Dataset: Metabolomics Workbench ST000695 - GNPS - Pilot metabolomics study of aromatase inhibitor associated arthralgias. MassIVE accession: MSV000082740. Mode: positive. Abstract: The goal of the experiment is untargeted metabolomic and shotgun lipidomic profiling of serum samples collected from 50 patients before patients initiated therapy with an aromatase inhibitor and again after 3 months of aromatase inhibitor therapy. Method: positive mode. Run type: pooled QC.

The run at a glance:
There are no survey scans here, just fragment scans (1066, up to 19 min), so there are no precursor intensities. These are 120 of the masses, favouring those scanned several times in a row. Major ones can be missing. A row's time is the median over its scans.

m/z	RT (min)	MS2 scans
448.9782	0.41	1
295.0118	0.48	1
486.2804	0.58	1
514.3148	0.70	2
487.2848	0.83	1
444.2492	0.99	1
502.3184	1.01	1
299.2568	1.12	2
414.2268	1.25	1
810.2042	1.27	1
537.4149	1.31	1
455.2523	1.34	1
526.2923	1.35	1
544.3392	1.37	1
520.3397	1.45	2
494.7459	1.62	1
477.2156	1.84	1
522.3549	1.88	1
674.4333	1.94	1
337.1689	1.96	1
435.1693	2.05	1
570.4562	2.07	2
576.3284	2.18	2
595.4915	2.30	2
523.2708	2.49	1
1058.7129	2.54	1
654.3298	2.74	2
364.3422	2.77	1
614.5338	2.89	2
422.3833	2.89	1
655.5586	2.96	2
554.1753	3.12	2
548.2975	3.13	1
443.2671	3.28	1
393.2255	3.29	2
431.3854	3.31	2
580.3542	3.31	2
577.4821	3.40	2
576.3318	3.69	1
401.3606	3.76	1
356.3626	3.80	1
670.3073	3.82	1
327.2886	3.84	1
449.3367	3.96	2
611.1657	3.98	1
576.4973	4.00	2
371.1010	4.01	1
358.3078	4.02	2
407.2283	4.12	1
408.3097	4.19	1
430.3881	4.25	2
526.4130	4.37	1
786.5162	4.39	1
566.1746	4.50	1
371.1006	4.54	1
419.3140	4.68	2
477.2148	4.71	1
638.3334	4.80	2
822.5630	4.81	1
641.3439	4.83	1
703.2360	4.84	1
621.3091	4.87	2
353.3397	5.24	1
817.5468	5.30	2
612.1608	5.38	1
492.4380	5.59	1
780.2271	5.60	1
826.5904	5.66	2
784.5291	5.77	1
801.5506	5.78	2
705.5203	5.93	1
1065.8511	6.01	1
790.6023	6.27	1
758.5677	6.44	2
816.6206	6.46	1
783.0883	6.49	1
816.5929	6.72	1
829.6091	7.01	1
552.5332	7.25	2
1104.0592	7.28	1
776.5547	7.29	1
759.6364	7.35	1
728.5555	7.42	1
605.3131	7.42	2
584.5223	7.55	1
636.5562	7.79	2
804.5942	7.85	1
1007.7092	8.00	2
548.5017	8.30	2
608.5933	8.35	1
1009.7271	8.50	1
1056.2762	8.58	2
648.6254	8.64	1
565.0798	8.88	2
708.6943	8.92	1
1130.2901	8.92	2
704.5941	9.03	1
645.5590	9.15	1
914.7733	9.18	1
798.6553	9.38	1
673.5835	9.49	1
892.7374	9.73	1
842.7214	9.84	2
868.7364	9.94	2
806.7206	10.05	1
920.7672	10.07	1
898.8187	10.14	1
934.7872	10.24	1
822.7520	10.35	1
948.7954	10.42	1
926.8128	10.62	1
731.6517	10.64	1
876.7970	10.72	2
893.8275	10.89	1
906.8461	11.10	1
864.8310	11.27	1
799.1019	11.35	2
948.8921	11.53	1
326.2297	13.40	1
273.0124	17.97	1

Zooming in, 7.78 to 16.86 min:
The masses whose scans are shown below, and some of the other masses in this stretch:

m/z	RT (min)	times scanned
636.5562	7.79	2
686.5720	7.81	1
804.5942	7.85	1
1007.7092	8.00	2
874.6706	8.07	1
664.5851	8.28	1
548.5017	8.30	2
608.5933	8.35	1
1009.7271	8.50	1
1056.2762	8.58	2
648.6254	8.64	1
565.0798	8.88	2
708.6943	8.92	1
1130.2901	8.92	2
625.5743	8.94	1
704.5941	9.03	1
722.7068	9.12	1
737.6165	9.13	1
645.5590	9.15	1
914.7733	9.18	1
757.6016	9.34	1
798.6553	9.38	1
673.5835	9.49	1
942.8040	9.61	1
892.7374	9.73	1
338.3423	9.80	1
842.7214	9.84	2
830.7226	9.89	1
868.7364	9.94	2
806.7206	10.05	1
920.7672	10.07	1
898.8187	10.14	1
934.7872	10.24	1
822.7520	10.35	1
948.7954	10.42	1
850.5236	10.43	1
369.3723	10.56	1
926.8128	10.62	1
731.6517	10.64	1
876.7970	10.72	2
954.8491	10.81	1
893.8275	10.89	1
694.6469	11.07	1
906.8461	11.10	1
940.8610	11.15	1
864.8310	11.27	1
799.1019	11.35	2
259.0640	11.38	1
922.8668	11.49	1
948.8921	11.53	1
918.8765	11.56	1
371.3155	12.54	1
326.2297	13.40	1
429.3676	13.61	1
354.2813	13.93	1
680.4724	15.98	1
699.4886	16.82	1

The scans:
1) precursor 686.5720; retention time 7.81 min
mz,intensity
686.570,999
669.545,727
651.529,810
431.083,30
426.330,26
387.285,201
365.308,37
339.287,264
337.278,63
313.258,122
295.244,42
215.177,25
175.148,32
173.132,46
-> The ion is C43H76NO5+. This scan alone may not settle the call.

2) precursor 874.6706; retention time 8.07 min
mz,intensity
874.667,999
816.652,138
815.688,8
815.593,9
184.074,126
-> Best ion formula, uncertain: C52H93NO7P+.

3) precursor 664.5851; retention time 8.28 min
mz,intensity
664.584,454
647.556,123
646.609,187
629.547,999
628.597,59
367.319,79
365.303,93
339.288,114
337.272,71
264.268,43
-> The ion is C41H78NO5+. This scan alone may not settle the call.

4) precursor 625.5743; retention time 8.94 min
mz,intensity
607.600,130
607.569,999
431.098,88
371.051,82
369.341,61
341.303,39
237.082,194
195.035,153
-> Best ion formula, uncertain: C39H77O5+.
Peaks: 607.569 C39H75O4+ (H2O lost)

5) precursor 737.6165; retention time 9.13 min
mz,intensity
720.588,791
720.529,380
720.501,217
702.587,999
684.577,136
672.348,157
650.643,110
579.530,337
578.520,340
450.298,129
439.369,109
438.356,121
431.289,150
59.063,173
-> Best ion formula, uncertain: C47H81N2O4+. This ion alone may not settle the call. Confidence 0.64.
Peaks: 431.289 C25H39N2O4+; 438.356 C26H48NO4+; 439.369 C29H47N2O+; 578.520 C39H66N2O+•; 579.530 C39H67N2O+; 684.577 C47H74NO2+ (2 H2O + NH3 lost); 702.587 C47H76NO3+ (H2O + NH3 lost)

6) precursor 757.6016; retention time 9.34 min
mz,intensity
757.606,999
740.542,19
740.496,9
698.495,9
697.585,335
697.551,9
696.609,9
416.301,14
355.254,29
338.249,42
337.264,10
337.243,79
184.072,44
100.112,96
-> Mass differences fit C2H4O2 to 697.585. By mass alone: 100.112 C6H14N+.

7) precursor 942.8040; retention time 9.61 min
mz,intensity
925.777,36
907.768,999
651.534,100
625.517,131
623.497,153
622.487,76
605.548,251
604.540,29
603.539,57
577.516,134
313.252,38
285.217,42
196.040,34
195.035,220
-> Best ion formula, uncertain: C59H108NO7+.

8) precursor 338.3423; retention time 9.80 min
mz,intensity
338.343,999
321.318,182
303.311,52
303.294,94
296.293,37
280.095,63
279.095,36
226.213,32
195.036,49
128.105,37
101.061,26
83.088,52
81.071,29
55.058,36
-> Best ion formula, uncertain: C22H44NO+.

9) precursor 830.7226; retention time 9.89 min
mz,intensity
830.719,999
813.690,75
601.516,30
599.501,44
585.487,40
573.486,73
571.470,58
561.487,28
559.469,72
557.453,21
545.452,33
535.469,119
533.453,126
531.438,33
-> The ion is C52H96NO6+.

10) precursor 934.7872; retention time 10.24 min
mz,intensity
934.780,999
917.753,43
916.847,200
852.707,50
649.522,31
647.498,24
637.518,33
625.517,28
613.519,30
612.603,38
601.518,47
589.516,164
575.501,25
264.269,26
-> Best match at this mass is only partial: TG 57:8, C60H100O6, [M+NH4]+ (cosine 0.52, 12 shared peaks).

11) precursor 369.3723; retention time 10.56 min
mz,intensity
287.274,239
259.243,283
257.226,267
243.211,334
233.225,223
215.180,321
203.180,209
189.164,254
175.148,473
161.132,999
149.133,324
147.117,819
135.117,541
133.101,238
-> By mass alone: 161.132 C12H17+, 149.133 C11H17+, 147.117 C11H15+, 135.117 C10H15+, 133.101 C10H13+. Tentative formulas, best first: C24H49O2+, score 0.40.

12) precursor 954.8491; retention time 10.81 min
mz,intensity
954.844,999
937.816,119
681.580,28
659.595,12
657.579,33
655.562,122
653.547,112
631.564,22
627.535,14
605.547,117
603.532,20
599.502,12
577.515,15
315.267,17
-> The ion is C61H112NO6+.

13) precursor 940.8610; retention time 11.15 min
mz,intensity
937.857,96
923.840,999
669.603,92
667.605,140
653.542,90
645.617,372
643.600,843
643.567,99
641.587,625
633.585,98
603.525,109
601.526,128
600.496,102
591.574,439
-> Likely formula C61H110O5 ([M+NH4]+, ion C61H114NO5+). Confidence 0.79.
Peaks: 591.574 C39H75O3+; 600.496 C38H66NO4+; 603.525 C38H69NO4+•; 633.585 C41H77O4+; 641.587 C43H77O3+; 643.567 C42H75O4+; 643.600 C43H79O3+; 645.617 C43H81O3+; 667.605 C45H79O3+; 923.840 C61H111O5+ (NH3 lost)

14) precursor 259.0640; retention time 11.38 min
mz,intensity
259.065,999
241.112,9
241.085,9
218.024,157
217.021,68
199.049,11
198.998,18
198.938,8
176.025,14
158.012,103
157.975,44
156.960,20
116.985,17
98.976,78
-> Probably not a sample metabolite as such: iron adduct ion, FeC13H17NO+. Confidence 0.67.

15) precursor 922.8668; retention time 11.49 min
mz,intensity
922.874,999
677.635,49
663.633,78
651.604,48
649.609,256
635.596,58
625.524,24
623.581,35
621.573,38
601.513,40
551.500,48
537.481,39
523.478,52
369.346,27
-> Best ion formula, uncertain: C58H114NO6+. What was isolated is the M+2 isotope of that ion.

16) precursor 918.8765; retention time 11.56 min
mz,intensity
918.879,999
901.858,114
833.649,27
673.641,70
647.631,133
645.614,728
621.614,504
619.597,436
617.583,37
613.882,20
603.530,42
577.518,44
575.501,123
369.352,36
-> Mass differences fit NH3 to 901.858. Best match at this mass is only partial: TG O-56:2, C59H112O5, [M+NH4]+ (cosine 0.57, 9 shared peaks).

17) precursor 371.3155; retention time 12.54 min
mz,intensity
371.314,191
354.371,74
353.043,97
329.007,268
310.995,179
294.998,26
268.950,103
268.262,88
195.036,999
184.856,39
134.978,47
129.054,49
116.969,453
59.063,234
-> Best ion formula, uncertain: C22H43O4+. This spectrum alone may not be enough to confirm it. Some main peaks are unassigned, so the spectrum may be mixed.

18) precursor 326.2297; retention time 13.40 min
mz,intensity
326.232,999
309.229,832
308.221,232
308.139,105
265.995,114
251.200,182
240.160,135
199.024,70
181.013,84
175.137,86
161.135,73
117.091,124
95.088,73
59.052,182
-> Mass differences fit H2O to 308.221, C2H5NO2 to 251.200. Tentative formulas, best first: C18H32NO4+, score 0.78. If right, neutral C18H31NO4, [M+H]+. If C18H32NO4+: peaks explained: 251.200 C16H27O2+, 240.160 C13H22NO3+, 117.091 C6H13O2+.

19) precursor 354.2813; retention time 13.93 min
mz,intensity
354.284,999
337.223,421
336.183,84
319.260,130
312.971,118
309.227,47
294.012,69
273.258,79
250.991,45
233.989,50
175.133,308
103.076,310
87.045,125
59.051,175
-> Mass differences fit C2H7N to 309.227. By mass alone: 103.076 C5H11O2+, 87.045 C4H7O2+.

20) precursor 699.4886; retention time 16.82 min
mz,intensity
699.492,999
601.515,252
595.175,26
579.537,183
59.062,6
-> Likely formula C37H73O8P ([M+Na]+, ion C37H73NaO8P+). Confidence 0.78. Likely class: Glycerophospholipids.
Peaks: 579.537 C35H72NaO4+; 601.515 C37H70NaO4+ (H3PO4 lost); 699.492 precursor

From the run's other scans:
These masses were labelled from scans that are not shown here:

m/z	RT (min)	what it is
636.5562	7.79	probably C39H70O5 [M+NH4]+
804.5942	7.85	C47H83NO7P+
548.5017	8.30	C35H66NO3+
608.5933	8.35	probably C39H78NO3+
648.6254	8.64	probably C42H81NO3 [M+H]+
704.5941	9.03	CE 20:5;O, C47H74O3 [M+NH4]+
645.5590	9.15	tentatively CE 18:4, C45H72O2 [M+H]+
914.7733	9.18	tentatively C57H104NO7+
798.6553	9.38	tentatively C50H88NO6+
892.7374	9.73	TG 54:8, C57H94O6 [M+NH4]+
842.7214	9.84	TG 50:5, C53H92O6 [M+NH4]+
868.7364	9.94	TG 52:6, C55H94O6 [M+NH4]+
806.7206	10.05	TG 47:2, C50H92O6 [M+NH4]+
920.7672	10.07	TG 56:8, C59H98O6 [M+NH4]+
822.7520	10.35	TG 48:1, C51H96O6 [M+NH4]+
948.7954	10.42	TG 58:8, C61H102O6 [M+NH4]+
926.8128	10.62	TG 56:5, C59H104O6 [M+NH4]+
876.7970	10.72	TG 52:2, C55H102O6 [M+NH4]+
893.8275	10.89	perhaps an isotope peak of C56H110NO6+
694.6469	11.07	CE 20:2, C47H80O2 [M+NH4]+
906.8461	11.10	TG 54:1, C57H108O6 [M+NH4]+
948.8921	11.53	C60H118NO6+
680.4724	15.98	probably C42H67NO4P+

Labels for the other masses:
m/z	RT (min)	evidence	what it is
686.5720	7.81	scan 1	probably C43H76NO5+
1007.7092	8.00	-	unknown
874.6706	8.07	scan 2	tentatively C52H93NO7P+
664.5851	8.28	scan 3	probably C41H78NO5+
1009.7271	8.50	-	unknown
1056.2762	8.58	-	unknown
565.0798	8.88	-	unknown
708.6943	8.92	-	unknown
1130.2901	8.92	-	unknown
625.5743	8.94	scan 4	tentatively C39H77O5+
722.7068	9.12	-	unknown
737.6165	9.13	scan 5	tentatively C47H81N2O4+
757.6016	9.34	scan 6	unknown
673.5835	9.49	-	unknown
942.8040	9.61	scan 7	tentatively C59H108NO7+
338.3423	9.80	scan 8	tentatively C22H44NO+
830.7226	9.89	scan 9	probably C52H96NO6+
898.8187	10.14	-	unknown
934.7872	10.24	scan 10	unknown
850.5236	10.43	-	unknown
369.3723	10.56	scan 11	unknown
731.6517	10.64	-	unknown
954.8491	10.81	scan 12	probably C61H112NO6+
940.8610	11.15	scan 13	probably C61H110O5 [M+NH4]+
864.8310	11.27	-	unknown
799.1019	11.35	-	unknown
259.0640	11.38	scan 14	probably an iron adduct ion
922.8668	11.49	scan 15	perhaps an isotope peak of C58H114NO6+
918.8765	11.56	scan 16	unknown
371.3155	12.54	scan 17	tentatively C22H43O4+ (the spectrum may be mixed)
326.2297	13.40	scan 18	unknown
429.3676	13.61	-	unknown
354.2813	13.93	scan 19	unknown
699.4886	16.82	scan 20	probably C37H73O8P [M+Na]+